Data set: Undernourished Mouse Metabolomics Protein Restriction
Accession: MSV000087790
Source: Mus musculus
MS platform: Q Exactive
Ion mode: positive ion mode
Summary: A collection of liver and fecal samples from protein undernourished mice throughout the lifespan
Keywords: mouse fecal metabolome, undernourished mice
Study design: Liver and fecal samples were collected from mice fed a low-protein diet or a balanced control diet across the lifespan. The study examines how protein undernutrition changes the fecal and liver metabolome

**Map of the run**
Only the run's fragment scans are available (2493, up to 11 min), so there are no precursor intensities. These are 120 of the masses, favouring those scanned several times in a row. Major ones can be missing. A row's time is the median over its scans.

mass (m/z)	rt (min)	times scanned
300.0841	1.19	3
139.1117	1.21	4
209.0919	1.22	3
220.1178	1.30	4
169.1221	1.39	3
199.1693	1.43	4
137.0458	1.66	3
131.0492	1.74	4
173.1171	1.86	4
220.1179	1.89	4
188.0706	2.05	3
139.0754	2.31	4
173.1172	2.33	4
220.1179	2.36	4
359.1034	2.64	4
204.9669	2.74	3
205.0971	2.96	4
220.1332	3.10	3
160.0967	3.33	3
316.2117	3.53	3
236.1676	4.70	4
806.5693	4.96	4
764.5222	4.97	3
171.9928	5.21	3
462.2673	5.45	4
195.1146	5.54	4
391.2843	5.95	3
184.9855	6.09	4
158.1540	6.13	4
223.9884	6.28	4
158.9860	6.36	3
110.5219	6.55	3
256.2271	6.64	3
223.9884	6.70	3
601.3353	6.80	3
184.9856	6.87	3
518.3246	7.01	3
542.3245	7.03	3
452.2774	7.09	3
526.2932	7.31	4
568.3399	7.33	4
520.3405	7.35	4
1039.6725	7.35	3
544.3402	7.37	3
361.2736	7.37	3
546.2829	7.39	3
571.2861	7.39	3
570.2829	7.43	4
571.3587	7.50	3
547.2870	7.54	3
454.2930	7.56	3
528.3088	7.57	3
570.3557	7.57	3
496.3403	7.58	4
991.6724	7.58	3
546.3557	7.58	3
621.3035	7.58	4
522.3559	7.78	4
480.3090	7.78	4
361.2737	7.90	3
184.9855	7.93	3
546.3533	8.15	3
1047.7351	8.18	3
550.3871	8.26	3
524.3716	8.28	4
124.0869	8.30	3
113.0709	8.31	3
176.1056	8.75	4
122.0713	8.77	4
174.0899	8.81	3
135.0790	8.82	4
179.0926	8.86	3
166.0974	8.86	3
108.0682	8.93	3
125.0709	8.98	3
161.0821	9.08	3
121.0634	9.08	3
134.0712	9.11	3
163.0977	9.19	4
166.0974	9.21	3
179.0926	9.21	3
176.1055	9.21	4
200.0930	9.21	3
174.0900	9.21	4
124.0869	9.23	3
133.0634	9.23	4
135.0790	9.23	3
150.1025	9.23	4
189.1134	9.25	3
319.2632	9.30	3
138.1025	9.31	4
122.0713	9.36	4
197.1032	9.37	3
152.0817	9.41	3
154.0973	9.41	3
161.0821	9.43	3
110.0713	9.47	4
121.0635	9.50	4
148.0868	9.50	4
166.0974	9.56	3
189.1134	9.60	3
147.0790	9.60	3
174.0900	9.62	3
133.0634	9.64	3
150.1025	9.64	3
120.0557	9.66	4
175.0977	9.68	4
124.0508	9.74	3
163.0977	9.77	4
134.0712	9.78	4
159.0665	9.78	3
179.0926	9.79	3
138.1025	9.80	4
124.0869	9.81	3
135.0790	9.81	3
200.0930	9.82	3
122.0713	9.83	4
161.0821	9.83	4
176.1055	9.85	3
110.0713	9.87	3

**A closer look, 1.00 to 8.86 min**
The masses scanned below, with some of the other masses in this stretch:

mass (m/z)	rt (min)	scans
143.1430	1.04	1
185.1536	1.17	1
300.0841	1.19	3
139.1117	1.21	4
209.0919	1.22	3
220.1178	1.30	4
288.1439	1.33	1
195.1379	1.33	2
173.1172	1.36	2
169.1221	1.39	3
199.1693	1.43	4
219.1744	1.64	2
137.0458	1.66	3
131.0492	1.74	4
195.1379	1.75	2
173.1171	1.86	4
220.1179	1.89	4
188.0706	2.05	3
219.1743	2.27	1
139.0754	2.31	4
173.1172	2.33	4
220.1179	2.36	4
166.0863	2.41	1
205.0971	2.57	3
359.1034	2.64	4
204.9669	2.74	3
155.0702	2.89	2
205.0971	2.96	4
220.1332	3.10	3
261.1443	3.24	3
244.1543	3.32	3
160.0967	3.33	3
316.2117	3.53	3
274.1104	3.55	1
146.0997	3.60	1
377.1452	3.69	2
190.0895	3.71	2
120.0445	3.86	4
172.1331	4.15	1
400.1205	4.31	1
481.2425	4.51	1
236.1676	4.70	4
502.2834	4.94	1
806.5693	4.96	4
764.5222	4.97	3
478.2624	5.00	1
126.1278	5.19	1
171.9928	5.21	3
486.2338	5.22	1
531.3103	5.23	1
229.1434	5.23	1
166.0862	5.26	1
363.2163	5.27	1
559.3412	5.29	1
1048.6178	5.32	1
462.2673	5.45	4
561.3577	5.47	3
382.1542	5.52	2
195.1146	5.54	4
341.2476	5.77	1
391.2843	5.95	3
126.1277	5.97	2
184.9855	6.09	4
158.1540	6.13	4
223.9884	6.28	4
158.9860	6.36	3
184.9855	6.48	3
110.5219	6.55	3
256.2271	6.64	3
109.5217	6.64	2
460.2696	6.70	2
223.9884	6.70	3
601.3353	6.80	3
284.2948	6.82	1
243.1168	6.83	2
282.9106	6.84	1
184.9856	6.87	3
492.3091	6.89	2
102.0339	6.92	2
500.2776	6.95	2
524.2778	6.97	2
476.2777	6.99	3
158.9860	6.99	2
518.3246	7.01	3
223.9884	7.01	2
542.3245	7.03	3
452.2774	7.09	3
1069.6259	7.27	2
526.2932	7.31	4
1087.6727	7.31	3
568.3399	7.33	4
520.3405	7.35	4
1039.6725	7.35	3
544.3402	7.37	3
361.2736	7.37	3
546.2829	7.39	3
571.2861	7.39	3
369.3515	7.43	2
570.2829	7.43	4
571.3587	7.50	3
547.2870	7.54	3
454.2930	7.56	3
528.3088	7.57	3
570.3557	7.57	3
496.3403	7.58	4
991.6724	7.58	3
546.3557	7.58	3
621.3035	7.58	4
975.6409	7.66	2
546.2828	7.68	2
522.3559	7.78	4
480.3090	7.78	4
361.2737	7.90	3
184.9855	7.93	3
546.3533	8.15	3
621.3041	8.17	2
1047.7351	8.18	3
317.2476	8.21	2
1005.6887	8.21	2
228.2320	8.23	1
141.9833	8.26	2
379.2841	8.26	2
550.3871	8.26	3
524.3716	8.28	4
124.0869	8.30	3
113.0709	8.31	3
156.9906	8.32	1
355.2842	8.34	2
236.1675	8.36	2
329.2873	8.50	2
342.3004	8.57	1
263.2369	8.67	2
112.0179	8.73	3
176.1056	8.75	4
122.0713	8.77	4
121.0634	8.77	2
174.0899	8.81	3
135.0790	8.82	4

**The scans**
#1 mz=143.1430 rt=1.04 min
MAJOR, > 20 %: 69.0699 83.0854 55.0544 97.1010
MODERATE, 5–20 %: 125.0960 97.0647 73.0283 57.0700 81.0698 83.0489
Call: C9H19O+; most likely C9H18O as [M+H]+. No structure assigned. Estimated probability 0.95.
Peaks:
  55.0544 = C4H7+ (loss of C5H12O)
  57.0700 = C4H9+ (loss of C5H10O)
  69.0699 = C5H9+ (loss of C4H10O)
  81.0698 = C6H9+
  83.0854 = C6H11+ (loss of C3H8O)
  97.1010 = C7H13+ (loss of C2H6O)

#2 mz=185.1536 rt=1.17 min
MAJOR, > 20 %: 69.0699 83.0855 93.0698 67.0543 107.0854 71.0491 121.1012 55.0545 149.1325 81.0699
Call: C11H21O2+; most likely C11H20O2 as [M+H]+. No structure assigned. Estimated probability 0.72.
Peaks:
  55.0545 = C4H7+
  67.0543 = C5H7+
  69.0699 = C5H9+
  71.0491 = C4H7O+
  81.0699 = C6H9+
  83.0855 = C6H11+
  93.0698 = C7H9+
  107.0854 = C8H11+
  121.1012 = C9H13+
  149.1325 = C11H17+ (loss of 2 H2O)

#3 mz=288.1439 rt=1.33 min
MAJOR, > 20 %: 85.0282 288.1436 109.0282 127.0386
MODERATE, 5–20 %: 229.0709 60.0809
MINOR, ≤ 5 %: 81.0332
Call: The ion is C13H22NO6+. Estimated probability 1.00.
Peaks:
  60.0809 = C3H10N+
  81.0332 = C5H5O+
  85.0282 = C4H5O2+
  109.0282 = C6H5O2+
  127.0386 = C6H7O3+
  229.0709 = C10H13O6+ (loss of C3H9N)
  288.1436 = C13H22NO6+ precursor

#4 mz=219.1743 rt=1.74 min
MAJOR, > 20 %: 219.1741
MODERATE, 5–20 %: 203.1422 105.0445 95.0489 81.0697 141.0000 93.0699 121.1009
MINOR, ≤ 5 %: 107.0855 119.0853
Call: The ion is C15H23O+. Estimated probability 1.00.
Candidates, with the chance of each:
  3,5-Di-tert-butyl-4-hydroxybenzyl alcohol, CC(C)(C)c1cc(CO)cc(C(C)(C)C)c1O as [M+H-H2O]+ (0.19)
  Muurolladie-3-One, CC1=CC2C(CC1=O)C(C)=CCC2C(C)C as [M+H]+ (0.04)
  not listed (0.77)
Peaks:
  81.0697 = C6H9+
  93.0699 = C7H9+
  95.0489 = C6H7O+
  107.0855 = C8H11+
  119.0853 = C9H11+
  121.1009 = C9H13+ (loss of C6H10O)
  203.1422 = C14H19O+ (loss of CH4)
  219.1741 = C15H23O+ precursor

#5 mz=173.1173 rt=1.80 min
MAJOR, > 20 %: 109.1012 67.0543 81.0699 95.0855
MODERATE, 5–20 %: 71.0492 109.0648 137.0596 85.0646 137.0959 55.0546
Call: The ion is C9H17O3+. Estimated probability 1.00.
Peaks:
  55.0546 = C4H7+
  67.0543 = C5H7+
  71.0492 = C4H7O+
  81.0699 = C6H9+ (loss of C3H8O3)
  85.0646 = C5H9O+ (loss of C4H8O2)
  95.0855 = C7H11+ (loss of C2H6O3)
  109.0648 = C7H9O+
  109.1012 = C8H13+ (loss of CH2O2 + H2O)
  137.0959 = C9H13O+ (loss of 2 H2O)

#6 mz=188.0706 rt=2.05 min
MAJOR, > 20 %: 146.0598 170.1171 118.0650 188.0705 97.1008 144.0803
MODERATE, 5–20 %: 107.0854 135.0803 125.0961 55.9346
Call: The ion is C11H10NO2+. Estimated probability 1.00.
Peaks:
  118.0650 = C8H8N+ (loss of C3H2O2)
  144.0803 = C10H10N+ (loss of CO2)
  146.0598 = C9H8NO+ (loss of C2H2O)
  188.0705 = C11H10NO2+ precursor

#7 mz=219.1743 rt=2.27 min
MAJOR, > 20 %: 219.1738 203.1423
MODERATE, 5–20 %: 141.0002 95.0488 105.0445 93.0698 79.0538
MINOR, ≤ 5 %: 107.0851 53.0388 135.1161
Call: The ion is C15H23O+. Estimated probability 1.00.
Candidates, with the chance of each:
  3,5-Di-tert-butyl-4-hydroxybenzyl alcohol, CC(C)(C)c1cc(CO)cc(C(C)(C)C)c1O as [M+H-H2O]+ (0.19)
  Muurolladie-3-One, CC1=CC2C(CC1=O)C(C)=CCC2C(C)C as [M+H]+ (0.04)
  not listed (0.77)
Peaks:
  53.0388 = C4H5+
  79.0538 = C6H7+
  93.0698 = C7H9+
  95.0488 = C6H7O+
  107.0851 = C8H11+
  135.1161 = C10H15+ (loss of C5H8O)
  203.1423 = C14H19O+ (loss of CH4)
  219.1738 = C15H23O+ precursor

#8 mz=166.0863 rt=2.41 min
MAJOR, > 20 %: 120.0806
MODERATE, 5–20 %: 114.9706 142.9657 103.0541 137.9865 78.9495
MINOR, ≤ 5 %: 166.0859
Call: The ion is C9H12NO2+. Estimated probability 1.00.
Peaks:
  103.0541 = C8H7+ (loss of CH5NO2)
  120.0806 = C8H10N+ (loss of CH2O2)
  166.0859 = C9H12NO2+ precursor

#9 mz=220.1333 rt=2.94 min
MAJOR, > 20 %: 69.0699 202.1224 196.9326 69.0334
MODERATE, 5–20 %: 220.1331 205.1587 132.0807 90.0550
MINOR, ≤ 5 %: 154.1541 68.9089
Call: The ion is C13H18NO2+. Estimated probability 0.90.
Peaks:
  69.0334 = C4H5O+
  69.0699 = C5H9+
  90.0550 = C3H8NO2+
  132.0807 = C9H10N+ (loss of C4H8O2)
  202.1224 = C13H16NO+ (loss of H2O)
  220.1331 = C13H18NO2+ precursor

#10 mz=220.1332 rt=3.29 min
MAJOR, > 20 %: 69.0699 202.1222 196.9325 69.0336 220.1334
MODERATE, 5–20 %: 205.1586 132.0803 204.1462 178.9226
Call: The ion is C13H18NO2+. Estimated probability 0.90.
Peaks:
  69.0336 = C4H5O+
  69.0699 = C5H9+
  132.0803 = C9H10N+ (loss of C4H8O2)
  202.1222 = C13H16NO+ (loss of H2O)
  220.1334 = C13H18NO2+ precursor

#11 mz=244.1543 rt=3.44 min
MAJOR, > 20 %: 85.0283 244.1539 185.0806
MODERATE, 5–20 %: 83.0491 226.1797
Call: CAR 5:1, C12H22NO4, [M]+ (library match).
Peaks:
  83.0491 = C5H7O+
  85.0283 = C4H5O2+
  185.0806 = C9H13O4+ (loss of C3H9N)
  244.1539 = C12H22NO4+ precursor

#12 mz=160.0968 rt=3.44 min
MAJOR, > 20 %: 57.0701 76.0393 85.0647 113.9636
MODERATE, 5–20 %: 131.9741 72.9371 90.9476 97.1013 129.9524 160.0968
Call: C7H14NO3+; most likely C7H13NO3 as [M+H]+. No structure assigned. Estimated probability 0.99.
Candidates for C7H13NO3 [M+H]+, with the chance of each:
  Gly-C5:0, CCCCC(=O)NCC(=O)O (0.30)
  Isovalerylglycine, CC(C)CC(=O)NCC(=O)O (0.15)
  2-methylbutyrylglycine, CCC(C)C(=O)NCC(=O)O (0.05)
  not listed (0.50)
Peaks:
  57.0701 = C4H9+
  76.0393 = C2H6NO2+ (loss of C5H8O)
  85.0647 = C5H9O+ (loss of C2H5NO2)
  160.0968 = C7H14NO3+ precursor

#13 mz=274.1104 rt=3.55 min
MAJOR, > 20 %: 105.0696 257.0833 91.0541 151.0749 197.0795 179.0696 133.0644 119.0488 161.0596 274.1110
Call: Ion formula probably C12H20NO4S+. Estimated probability 0.80.
Peaks:
  91.0541 = C7H7+
  105.0696 = C8H9+
  119.0488 = C8H7O+
  133.0644 = C9H9O+
  151.0749 = C9H11O2+
  161.0596 = C10H9O2+
  179.0696 = C10H11O3+
  257.0833 = C12H17O4S+ (loss of NH3)
  274.1110 = C12H20NO4S+ precursor

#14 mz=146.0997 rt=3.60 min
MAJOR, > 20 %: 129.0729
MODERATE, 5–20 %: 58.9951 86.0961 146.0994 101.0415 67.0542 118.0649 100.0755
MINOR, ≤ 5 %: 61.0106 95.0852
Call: C7H16NS+; most likely C7H15NS as [M+H]+. No structure assigned. Estimated probability 0.97.
Candidates for C7H15NS [M+H]+, with the chance of each:
  2-(thian-4-yl)ethanamine, NCCC1CCSCC1 (0.11)
  2-(thian-3-yl)ethanamine, NCCC1CCCSC1 (0.06)
  not listed (0.83)
Peaks:
  58.9951 = C2H3S+ (loss of C5H13N)
  61.0106 = C2H5S+ (loss of C5H11N)
  67.0542 = C5H7+
  86.0961 = C5H12N+ (loss of C2H4S)
  95.0852 = C7H11+
  101.0415 = C5H9S+ (loss of C2H7N)
  129.0729 = C7H13S+ (loss of NH3)
  146.0994 = C7H16NS+ precursor

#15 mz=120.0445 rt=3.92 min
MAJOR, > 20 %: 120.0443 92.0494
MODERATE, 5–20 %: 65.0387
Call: C7H6NO+; most likely C7H5NO as [M+H]+. No structure assigned. Estimated probability 0.99.
Candidates for C7H5NO [M+H]+, with the chance of each:
  2-Hydroxybenzonitrile, N#Cc1ccccc1O (0.42)
  4-Hydroxybenzonitrile, N#Cc1ccc(O)cc1 (0.16)
  Anthranil, c1ccc2nocc2c1 (0.03)
  not listed (0.39)
Peaks:
  65.0387 = C5H5+ (loss of C2HNO)
  92.0494 = C6H6N+ (loss of CO)
  120.0443 = C7H6NO+ precursor

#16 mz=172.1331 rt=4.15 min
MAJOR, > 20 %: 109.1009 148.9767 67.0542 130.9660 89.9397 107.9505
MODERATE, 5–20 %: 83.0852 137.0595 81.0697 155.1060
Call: The ion is C9H18NO2+. Estimated probability 0.92.
Peaks:
  67.0542 = C5H7+
  81.0697 = C6H9+ (loss of C3H9NO2)
  83.0852 = C6H11+ (loss of C3H7NO2)
  109.1009 = C8H13+ (loss of CH5NO2)
  155.1060 = C9H15O2+ (loss of NH3)

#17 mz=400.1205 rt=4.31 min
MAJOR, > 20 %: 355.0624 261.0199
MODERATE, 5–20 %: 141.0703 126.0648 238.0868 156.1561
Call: Ion formula probably C21H22NO5S+. Estimated probability 0.77.
Peaks:
  141.0703 = C11H9+
  355.0624 = C19H15O5S+ (loss of C2H7N)

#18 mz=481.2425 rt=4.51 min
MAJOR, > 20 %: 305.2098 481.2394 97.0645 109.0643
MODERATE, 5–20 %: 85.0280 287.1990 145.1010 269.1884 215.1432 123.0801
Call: Precursor loses C6H8O6 to 305.2098. Small ions: 145.1010 C11H13+, 123.0801 C8H11O+, 109.0643 C7H9O+, 97.0645 C6H9O+, 85.0280 C4H5O2+. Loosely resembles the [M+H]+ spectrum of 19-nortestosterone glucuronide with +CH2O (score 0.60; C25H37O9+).

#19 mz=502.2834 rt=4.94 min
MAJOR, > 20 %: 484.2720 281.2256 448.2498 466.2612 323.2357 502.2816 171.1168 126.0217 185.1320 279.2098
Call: Likely CC(CC(=O)NCCS(=O)(=O)O)C1CCC2C3C(O)CC4CC(O)CCC4(C)C3CC(O)C12C or a close isomer (C25H43NO7S, [M+H]+). Estimated probability 0.88.
Candidates for C25H43NO7S [M+H]+, with the chance of each:
  CC(CC(=O)NCCS(=O)(=O)O)C1CCC2C3C(O)CC4CC(O)CCC4(C)C3CC(O)C12C (0.18)
  CC12CCC(O)CC1CC(O)C1C2CC(O)C2(C)C(CCCC(=O)NCCS(=O)(=O)O)CCC12 (0.05)
  not listed (0.77)
Peaks:
  126.0217 = C2H8NO3S+
  171.1168 = C13H15+
  185.1320 = C14H17+
  323.2357 = C23H31O+
  448.2498 = C25H38NO4S+ (loss of 3 H2O)
  466.2612 = C25H40NO5S+ (loss of 2 H2O)
  484.2720 = C25H42NO6S+ (loss of H2O)
  502.2816 = C25H44NO7S+ precursor

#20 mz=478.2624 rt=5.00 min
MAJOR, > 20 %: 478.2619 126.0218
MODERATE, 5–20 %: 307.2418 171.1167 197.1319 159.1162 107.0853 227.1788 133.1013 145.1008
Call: The ion is C26H40NO5S+. Estimated probability 0.93.
Peaks:
  107.0853 = C8H11+
  126.0218 = C2H8NO3S+
  133.1013 = C10H13+
  145.1008 = C11H13+
  159.1162 = C12H15+
  171.1167 = C13H15+
  197.1319 = C15H17+
  227.1788 = C17H23+
  307.2418 = C23H31+
  478.2619 = C26H40NO5S+ precursor

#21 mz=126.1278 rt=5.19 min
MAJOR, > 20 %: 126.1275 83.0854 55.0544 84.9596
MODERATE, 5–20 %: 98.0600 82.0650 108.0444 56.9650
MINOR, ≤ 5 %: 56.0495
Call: The ion is C8H16N+. Estimated probability 0.99.
Peaks:
  55.0544 = C4H7+ (loss of C4H9N)
  56.0495 = C3H6N+ (loss of C5H10)
  82.0650 = C5H8N+ (loss of C3H8)
  83.0854 = C6H11+ (loss of C2H5N)
  126.1275 = C8H16N+ precursor

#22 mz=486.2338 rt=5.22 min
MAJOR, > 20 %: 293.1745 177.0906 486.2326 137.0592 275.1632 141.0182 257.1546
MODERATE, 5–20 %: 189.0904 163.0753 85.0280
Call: C23H36NO10+; most likely C23H32O10 as [M+NH4]+. No structure assigned. Estimated probability 0.94.
Peaks:
  85.0280 = C4H5O2+
  137.0592 = C8H9O2+
  141.0182 = C6H5O4+
  163.0753 = C10H11O2+
  177.0906 = C11H13O2+
  189.0904 = C12H13O2+
  275.1632 = C17H23O3+
  293.1745 = C17H25O4+
  486.2326 = C23H36NO10+ precursor

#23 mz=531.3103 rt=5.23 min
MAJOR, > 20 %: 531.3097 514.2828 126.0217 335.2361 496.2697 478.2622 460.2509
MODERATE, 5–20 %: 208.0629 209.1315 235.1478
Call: C26H47N2O7S+; most likely C26H43NO7S as [M+NH4]+. No structure assigned. Estimated probability 0.89. Class: Steroids and steroid derivatives.
Candidates for C26H43NO7S [M+NH4]+, with the chance of each:
  7-oxo-taurodeoxycholate, CC(CCC(=O)NCCS(=O)(=O)O)C1CCC2C3C(=O)CC4CC(O)CCC4(C)C3CC(O)C12C (0.38)
  CC(CCC(=O)NCCS(=O)(=O)O)C1CCC23C4C(CC(O)C12C)C1(C)CCC(O)CC1CC43O (0.03)
  not listed (0.59)
Peaks:
  126.0217 = C2H8NO3S+
  460.2509 = C26H38NO4S+
  478.2622 = C26H40NO5S+ (loss of 2 H2O + NH3)
  514.2828 = C26H44NO7S+ (loss of NH3)
  531.3097 = C26H47N2O7S+ precursor

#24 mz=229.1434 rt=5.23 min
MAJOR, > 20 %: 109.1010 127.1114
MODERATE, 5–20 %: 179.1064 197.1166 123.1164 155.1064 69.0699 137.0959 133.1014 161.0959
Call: C12H21O4+; most likely C12H20O4 as [M+H]+. No structure assigned. Estimated probability 0.99.
Peaks:
  69.0699 = C5H9+
  109.1010 = C8H13+
  123.1164 = C9H15+
  127.1114 = C8H15O+
  133.1014 = C10H13+
  137.0959 = C9H13O+ (loss of C3H8O3)
  155.1064 = C9H15O2+ (loss of C3H6O2)
  161.0959 = C11H13O+
  179.1064 = C11H15O2+
  197.1166 = C11H17O3+ (loss of CH4O)

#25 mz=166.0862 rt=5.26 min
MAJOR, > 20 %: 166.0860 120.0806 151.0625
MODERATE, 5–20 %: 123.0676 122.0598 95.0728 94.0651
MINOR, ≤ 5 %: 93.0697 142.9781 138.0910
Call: The ion is C9H12NO2+. Estimated probability 0.99.
Peaks:
  93.0697 = C7H9+ (loss of C2H3NO2)
  94.0651 = C6H8N+ (loss of C3H4O2)
  120.0806 = C8H10N+ (loss of CH2O2)
  122.0598 = C7H8NO+ (loss of C2H4O)
  123.0676 = C7H9NO+•
  138.0910 = C8H12NO+ (loss of CO)
  151.0625 = C8H9NO2+•
  166.0860 = C9H12NO2+ precursor

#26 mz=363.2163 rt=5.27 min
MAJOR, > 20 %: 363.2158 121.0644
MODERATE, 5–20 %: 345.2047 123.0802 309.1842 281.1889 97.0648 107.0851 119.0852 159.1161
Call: Likely Hydrocortisone, CC12CCC(=O)C=C1CCC1C2C(O)CC2(C)C1CCC2(O)C(=O)CO or a close isomer (C21H30O5, [M+H]+). Estimated probability 0.83.
Candidates for C21H30O5 [M+H]+, with the chance of each:
  Hydrocortisone, CC12CCC(=O)C=C1CCC1C2C(O)CC2(C)C1CCC2(O)C(=O)CO (0.41)
  18-hydroxycorticosterone, CC12CCC(=O)C=C1CCC1C2C(O)CC2(CO)C(C(=O)CO)CCC12 (0.18)
  CC12CCC(=O)C=C1CCC(C1CCC(O)(C(=O)CO)C1(C)C)C2C=O (0.10)
  CC12CCC(=O)C=C1CCC1C2C(O)CC2(C)C(C(O)C(=O)O)CCC12 (0.09)
  CC1CC2C3CCC4=CC(=O)CCC4(C)C3C(O)CC2(C)C1(O)C(=O)O (0.04)
  not listed (0.18)
Peaks:
  97.0648 = C6H9O+
  107.0851 = C8H11+
  119.0852 = C9H11+
  121.0644 = C8H9O+
  123.0802 = C8H11O+
  159.1161 = C12H15+
  281.1889 = C20H25O+
  309.1842 = C21H25O2+ (loss of 3 H2O)
  345.2047 = C21H29O4+ (loss of H2O)
  363.2158 = C21H31O5+ precursor

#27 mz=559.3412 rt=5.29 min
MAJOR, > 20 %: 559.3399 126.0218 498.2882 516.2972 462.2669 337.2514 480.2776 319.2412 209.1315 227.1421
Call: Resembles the [M+NH4]+ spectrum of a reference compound (CC(CCC(=O)O)C1CCC2C3C(O)CC4CC(NCCS(=O)(=O)O)CCC4(C)C3CC(O)C12C, m/z 533.3255); the precursor differs by +C2H2. 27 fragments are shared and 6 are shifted. That gives C28H47NO7S ([M+NH4]+). Probably C2H2 more (two carbons and a double bond); the site is not known. The formula is firmer than the structure.
Peaks:
  126.0218 = C2H8NO3S+
  227.1421 = C16H19O+
  319.2412 = C16H35N2O2S+
  337.2514 = C16H37N2O3S+
  462.2669 = C26H40NO4S+
  480.2776 = C26H42NO5S+
  498.2882 = C26H44NO6S+ (loss of C2H7NO)
  516.2972 = C26H46NO7S+ (loss of C2H5N)
  559.3399 = C28H51N2O7S+ precursor

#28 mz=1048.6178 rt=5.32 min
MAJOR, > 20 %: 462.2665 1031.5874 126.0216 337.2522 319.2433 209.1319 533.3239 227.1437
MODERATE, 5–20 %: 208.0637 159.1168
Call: The ion is C52H94N3O14S2+. This ion alone may not settle the call. Estimated probability 0.98.
Peaks:
  126.0216 = C2H8NO3S+
  159.1168 = C12H15+
  208.0637 = C7H14NO4S+
  227.1437 = C16H19O+
  1031.5874 = C52H91N2O14S2+ (loss of NH3)

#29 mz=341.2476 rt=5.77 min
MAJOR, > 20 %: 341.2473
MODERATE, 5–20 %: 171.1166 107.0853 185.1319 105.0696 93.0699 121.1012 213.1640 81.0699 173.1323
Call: The ion is C23H33O2+. Estimated probability 1.00.
Peaks:
  81.0699 = C6H9+
  93.0699 = C7H9+
  105.0696 = C8H9+
  107.0853 = C8H11+
  121.1012 = C9H13+
  171.1166 = C13H15+
  173.1323 = C13H17+
  185.1319 = C14H17+
  213.1640 = C16H21+
  341.2473 = C23H33O2+ precursor

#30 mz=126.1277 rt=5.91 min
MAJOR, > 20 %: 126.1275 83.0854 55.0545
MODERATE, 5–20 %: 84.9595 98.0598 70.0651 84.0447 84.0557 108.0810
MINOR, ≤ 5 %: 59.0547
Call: Ion formula probably C8H16N+. This spectrum alone may not be enough to confirm it. Estimated probability 0.84.
Peaks:
  55.0545 = C4H7+ (loss of C4H9N)
  70.0651 = C4H8N+ (loss of C4H8)
  83.0854 = C6H11+ (loss of C2H5N)
  126.1275 = C8H16N+ precursor

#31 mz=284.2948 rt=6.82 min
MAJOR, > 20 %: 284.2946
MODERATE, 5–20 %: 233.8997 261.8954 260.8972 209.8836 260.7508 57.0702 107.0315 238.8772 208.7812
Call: The ion is C18H38NO+.

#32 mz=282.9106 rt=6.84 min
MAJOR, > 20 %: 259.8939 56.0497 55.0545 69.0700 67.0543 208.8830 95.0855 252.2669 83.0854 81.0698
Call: Likely inorganic or metal-containing ion. This scan alone may not settle the call. Estimated probability 0.78.

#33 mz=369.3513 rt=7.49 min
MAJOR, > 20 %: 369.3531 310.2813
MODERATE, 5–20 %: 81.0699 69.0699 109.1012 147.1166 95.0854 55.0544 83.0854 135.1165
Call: The ion is C27H45+. Estimated probability 1.00.
Candidates, with the chance of each:
  Cholesterol, CC(C)CCCC(C)C1CCC2C3CC=C4CC(O)CCC4(C)C3CCC12C as [M+H-H2O]+ (0.17)
  5alpha-Hydroxycholesterol, CC(C)CCCC(C)C1CCC2C3CCC4(O)CC(O)CCC4(C)C3CCC12C as [M+H-2H2O]+ (0.05)
  5-beta-cholestan-3-beta,6-beta-diol, CC(C)CCCC(C)C1CCC2C3CC(O)C4CC(O)CCC4(C)C3CCC12C as [M+H-2H2O]+ (0.05)
  5beta-cholestane-3alpha,7alpha-diol, CC(C)CCCC(C)C1CCC2C3C(O)CC4CC(O)CCC4(C)C3CCC12C as [M+H-2H2O]+ (0.04)
  not listed (0.69)
Peaks:
  55.0544 = C4H7+
  69.0699 = C5H9+
  81.0699 = C6H9+
  83.0854 = C6H11+
  95.0854 = C7H11+
  109.1012 = C8H13+
  135.1165 = C10H15+
  147.1166 = C11H15+
  369.3531 = C27H45+ precursor

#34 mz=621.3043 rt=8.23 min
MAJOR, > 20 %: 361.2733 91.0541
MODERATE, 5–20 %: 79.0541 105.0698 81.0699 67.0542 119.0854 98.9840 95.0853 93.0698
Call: Tentatively the lipid LPI 20:4 (C29H49O12P, [M+H]+). Estimated probability 0.54.
Peaks:
  67.0542 = C5H7+
  79.0541 = C6H7+
  81.0699 = C6H9+
  91.0541 = C7H7+
  93.0698 = C7H9+
  95.0853 = C7H11+
  98.9840 = H4O4P+
  105.0698 = C8H9+
  119.0854 = C9H11+
  361.2733 = C23H37O3+

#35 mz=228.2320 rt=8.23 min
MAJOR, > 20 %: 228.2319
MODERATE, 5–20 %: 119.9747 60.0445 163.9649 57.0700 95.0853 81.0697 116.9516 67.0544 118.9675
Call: Ion formula probably C14H30NO+. This scan alone may not settle the call.

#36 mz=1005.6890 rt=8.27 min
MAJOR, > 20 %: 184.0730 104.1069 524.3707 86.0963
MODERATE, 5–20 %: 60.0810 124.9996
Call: Small ions: 104.1069 C5H14NO+, 86.0963 C5H12N+, 60.0810 C3H10N+. Often a marker: 104.1069 (choline); isomers are possible.

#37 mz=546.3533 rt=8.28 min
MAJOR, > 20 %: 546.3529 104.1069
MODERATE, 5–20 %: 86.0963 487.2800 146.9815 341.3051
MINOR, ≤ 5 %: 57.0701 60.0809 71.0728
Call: C26H54NNaO7P+; most likely C26H54NO7P as [M+Na]+. No structure assigned. Estimated probability 0.98. Class: Glycerophospholipids.
Peaks:
  57.0701 = C4H9+
  60.0809 = C3H10N+
  86.0963 = C5H12N+
  104.1069 = C5H14NO+
  146.9815 = C2H5NaO4P+
  341.3051 = C21H41O3+
  487.2800 = C23H45NaO7P+ (loss of C3H9N)
  546.3529 = C26H54NNaO7P+ precursor

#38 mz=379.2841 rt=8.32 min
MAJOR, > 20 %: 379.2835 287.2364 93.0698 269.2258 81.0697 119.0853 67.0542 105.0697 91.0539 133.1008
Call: Tentatively the lipid MG 20:4 (C23H38O4, [M+H]+). Estimated probability 0.61.
Peaks:
  67.0542 = C5H7+
  81.0697 = C6H9+
  91.0539 = C7H7+
  93.0698 = C7H9+
  105.0697 = C8H9+
  119.0853 = C9H11+
  133.1008 = C10H13+
  269.2258 = C20H29+
  287.2364 = C20H31O+ (loss of C3H8O3)
  379.2835 = C23H39O4+ precursor

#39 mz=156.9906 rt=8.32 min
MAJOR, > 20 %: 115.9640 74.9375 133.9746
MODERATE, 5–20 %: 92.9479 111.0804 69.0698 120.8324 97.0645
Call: Likely inorganic or metal-containing ion. Estimated probability 0.80.

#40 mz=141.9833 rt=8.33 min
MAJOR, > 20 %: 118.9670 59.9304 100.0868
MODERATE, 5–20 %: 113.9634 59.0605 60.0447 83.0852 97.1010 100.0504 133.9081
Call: Likely inorganic or metal-containing ion. Estimated probability 0.80.

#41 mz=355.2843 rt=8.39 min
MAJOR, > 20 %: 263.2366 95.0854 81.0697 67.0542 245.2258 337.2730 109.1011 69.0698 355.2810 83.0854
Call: C21H39O4+; most likely C21H38O4 as [M+H]+. No structure assigned. Estimated probability 0.97.
Peaks:
  67.0542 = C5H7+
  69.0698 = C5H9+
  81.0697 = C6H9+
  83.0854 = C6H11+
  95.0854 = C7H11+
  109.1011 = C8H13+
  245.2258 = C18H29+
  263.2366 = C18H31O+ (loss of C3H8O3)
  337.2730 = C21H37O3+ (loss of H2O)
  355.2810 = C21H39O4+ precursor

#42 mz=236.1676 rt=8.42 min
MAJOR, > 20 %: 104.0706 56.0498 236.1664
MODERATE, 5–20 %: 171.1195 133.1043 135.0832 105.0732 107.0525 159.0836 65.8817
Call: Ranked ion formulas (unconfirmed): C11H26NO2S+ 0.78. Top candidate: [M+H]+ of C11H25NO2S. Assuming C11H26NO2S+: fragment formulas: 171.1195 C10H19S+, 159.0836 C8H15OS+, 135.0832 C6H15OS+, 133.1043 C7H17S+, 107.0525 C4H11OS+, 104.0706 C4H10NO2+, 56.0498 C3H6N+.

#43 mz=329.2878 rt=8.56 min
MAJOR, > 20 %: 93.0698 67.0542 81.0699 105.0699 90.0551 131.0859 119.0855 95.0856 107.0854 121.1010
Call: [M+H]+ of C19H37NO3; a weak lead is Ala-C16:0, CCCCCCCCCCCCCCCC(=O)NC(C)C(=O)O or something close to it. What was isolated is the M+1 isotope of that ion. Estimated probability 0.62.

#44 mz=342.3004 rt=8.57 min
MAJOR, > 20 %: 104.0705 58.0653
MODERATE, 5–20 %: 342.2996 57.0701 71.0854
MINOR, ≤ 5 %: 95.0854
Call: C20H40NO3+; most likely C20H39NO3 as [M+H]+. No structure assigned. Estimated probability 0.84.
Peaks:
  57.0701 = C4H9+
  58.0653 = C3H8N+
  71.0854 = C5H11+
  95.0854 = C7H11+
  104.0705 = C4H10NO2+
  342.2996 = C20H40NO3+ precursor

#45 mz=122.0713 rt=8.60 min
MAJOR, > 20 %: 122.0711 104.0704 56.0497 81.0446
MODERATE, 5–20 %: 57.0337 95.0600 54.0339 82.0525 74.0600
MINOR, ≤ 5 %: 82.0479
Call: Precursor loses HCN to 95.0600. Small ions: 95.0600 C5H7N2+, 81.0446 C4H5N2+, 57.0337 C3H5O+, 54.0339 C3H4N+.

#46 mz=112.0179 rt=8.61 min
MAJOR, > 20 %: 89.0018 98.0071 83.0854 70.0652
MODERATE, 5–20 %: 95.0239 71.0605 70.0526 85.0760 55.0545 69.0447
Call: Unassigned.

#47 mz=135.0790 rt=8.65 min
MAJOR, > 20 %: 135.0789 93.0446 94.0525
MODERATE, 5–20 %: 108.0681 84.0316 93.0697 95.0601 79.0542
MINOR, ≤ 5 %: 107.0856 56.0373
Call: Precursor loses HCN to 108.0681. Small ions: 107.0856 C8H11+, 95.0601 C5H7N2+, 93.0697 C7H9+, 93.0446 C5H5N2+, 79.0542 C6H7+.

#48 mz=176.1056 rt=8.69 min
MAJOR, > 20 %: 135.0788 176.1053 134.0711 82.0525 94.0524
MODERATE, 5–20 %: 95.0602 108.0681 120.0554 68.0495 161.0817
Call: Small ions: 161.0817 C8H9N4+, 134.0711 C7H8N3+, 120.0554 C6H6N3+, 68.0495 C4H6N+.

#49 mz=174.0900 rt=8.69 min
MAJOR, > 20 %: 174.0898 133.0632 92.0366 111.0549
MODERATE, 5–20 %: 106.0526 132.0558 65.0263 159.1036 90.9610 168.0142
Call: Small ions: 132.0558 C7H6N3+.

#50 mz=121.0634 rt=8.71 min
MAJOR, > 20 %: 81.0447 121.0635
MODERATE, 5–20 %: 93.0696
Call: Small ions: 93.0696 C7H9+, 81.0447 C4H5N2+.

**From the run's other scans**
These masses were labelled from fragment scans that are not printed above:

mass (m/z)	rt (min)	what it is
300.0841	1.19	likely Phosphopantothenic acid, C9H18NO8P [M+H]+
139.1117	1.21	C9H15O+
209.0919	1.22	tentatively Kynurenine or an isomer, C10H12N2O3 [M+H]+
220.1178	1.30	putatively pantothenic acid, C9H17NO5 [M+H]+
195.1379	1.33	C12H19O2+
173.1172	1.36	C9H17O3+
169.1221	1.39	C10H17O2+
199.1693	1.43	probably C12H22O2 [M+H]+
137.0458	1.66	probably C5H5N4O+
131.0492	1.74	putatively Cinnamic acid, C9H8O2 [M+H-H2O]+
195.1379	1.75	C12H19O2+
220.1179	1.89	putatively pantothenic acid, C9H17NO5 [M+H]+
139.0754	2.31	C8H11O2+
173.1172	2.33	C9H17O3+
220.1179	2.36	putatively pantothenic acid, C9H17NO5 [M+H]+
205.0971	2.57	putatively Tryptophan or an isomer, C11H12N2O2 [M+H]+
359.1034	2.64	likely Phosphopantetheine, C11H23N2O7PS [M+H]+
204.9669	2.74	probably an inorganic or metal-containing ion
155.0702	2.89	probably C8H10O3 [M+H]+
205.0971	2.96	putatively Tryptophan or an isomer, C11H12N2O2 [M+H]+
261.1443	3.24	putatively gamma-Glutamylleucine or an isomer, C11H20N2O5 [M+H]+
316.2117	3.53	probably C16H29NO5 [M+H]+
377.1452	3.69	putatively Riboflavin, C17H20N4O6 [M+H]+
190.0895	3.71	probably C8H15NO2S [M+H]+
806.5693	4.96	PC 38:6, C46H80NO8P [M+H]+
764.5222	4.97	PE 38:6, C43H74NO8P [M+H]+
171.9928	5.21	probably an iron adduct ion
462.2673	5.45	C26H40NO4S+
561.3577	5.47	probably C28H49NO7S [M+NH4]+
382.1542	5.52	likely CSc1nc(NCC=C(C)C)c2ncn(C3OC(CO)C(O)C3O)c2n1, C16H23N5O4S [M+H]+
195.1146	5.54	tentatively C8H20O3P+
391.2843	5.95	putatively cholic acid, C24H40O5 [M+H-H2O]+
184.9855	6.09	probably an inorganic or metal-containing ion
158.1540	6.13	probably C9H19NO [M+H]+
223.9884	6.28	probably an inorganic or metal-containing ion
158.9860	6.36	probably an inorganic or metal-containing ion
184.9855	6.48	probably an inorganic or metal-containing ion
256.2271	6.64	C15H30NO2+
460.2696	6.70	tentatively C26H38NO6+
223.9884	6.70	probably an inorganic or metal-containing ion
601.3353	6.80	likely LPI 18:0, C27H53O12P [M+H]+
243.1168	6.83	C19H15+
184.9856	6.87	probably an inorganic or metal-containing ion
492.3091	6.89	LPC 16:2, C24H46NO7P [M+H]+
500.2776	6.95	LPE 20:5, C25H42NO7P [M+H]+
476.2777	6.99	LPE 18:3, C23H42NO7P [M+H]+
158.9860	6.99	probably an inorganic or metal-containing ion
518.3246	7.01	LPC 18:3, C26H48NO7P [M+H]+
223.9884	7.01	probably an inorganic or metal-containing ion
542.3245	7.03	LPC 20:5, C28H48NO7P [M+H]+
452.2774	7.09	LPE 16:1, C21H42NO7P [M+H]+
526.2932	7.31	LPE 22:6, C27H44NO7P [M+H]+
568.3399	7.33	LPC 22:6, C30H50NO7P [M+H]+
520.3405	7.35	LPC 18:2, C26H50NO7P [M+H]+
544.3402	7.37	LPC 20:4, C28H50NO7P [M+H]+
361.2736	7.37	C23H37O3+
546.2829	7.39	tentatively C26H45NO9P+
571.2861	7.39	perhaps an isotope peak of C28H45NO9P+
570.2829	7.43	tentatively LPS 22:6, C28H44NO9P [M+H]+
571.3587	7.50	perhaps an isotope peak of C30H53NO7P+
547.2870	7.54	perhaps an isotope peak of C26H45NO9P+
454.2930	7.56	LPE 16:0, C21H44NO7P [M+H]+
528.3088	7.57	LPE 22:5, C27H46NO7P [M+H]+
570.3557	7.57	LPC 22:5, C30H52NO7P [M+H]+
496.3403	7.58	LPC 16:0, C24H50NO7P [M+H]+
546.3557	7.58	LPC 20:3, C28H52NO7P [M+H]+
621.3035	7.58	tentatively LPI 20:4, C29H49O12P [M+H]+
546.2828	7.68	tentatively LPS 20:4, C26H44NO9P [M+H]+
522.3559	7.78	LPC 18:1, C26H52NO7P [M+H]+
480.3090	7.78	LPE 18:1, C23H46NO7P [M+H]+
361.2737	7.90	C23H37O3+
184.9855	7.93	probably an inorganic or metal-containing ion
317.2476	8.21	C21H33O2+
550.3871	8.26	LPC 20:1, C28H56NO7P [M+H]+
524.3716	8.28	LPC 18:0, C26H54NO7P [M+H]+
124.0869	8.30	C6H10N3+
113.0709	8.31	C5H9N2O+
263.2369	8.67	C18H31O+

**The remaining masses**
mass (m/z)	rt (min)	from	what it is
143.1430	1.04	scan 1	probably C9H18O [M+H]+
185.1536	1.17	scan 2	probably C11H20O2 [M+H]+
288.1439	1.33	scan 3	C13H22NO6+
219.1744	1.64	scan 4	C15H23O+
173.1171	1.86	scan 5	C9H17O3+
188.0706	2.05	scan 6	C11H10NO2+
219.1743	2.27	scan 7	C15H23O+
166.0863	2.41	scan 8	C9H12NO2+
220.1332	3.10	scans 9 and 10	C13H18NO2+
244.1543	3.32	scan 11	putatively CAR 5:1, C12H22NO4 [M]+
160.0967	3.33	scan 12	probably C7H13NO3 [M+H]+
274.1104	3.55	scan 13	tentatively C12H20NO4S+
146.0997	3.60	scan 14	probably C7H15NS [M+H]+
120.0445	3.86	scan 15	probably C7H5NO [M+H]+
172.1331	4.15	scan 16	C9H18NO2+
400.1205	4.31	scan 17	tentatively C21H22NO5S+
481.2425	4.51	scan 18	unknown
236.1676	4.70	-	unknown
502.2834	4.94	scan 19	likely CC(CC(=O)NCCS(=O)(=O)O)C1CCC2C3C(O)CC4CC(O)CCC4(C)C3CC(O)C12C or an isomer, C25H43NO7S [M+H]+
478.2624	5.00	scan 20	C26H40NO5S+
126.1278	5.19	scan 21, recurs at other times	C8H16N+ (perhaps background, or a peak's tail)
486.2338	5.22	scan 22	probably C23H32O10 [M+NH4]+
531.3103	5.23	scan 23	probably C26H43NO7S [M+NH4]+
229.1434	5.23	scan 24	probably C12H20O4 [M+H]+
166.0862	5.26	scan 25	C9H12NO2+
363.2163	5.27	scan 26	likely Hydrocortisone or an isomer, C21H30O5 [M+H]+
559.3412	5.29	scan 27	probably C28H47NO7S [M+NH4]+
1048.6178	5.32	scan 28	probably C52H94N3O14S2+
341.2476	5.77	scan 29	C23H33O2+
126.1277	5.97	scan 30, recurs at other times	tentatively C8H16N+ (perhaps background, or a peak's tail)
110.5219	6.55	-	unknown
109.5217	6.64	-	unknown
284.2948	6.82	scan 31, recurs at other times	probably C18H38NO+ (perhaps background, or a peak's tail)
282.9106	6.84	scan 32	probably an inorganic or metal-containing ion
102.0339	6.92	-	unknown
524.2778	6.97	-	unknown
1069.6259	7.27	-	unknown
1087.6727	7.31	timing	probably [2M+H]+ of the molecule that gives 544.3402 (LPC 20:4)
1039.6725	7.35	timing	probably [2M+H]+ of the molecule that gives 520.3405 (LPC 18:2)
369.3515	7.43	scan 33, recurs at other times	C27H45+ (perhaps background, or a peak's tail)
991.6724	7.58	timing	probably [2M+H]+ of the molecule that gives 496.3403 (LPC 16:0)
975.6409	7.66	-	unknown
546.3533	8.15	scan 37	probably C26H54NO7P [M+Na]+
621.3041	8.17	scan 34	tentatively LPI 20:4, C29H49O12P [M+H]+
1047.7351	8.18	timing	probably [2M+H]+ of the molecule that gives 546.3533 (C26H54NO7P)
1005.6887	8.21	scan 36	unknown
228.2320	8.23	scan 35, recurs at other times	tentatively C14H30NO+ (perhaps background, or a peak's tail)
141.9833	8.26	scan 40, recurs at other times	probably an inorganic or metal-containing ion (perhaps background, or a peak's tail)
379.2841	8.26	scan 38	tentatively MG 20:4, C23H38O4 [M+H]+
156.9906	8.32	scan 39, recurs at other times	probably an inorganic or metal-containing ion (perhaps background, or a peak's tail)
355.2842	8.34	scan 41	probably C21H38O4 [M+H]+
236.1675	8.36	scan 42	unknown
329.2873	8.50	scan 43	perhaps an isotope peak of C19H38NO3+
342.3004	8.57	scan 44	probably C20H39NO3 [M+H]+
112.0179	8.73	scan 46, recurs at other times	unknown (perhaps background, or a peak's tail)
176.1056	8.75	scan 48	unknown
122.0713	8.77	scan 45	unknown
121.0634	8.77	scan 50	unknown
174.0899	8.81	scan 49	unknown
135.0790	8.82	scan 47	unknown

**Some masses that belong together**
- At 7.35 min, 2 masses probably come from one molecule, LPC 18:2 (C26H50NO7P): 520.3405 [M+H]+ and 1039.6725 [2M+H]+.
- At 7.37 min, 2 masses probably come from one molecule, LPC 20:4 (C28H50NO7P): 544.3402 [M+H]+ and 1087.6727 [2M+H]+.
- At 7.58 min, 2 masses probably come from one molecule, LPC 16:0 (C24H50NO7P): 496.3403 [M+H]+ and 991.6724 [2M+H]+.
- At 8.15 min, 2 masses probably come from one molecule, C26H54NO7P: 546.3533 [M+Na]+ and 1047.7351 [2M+H]+.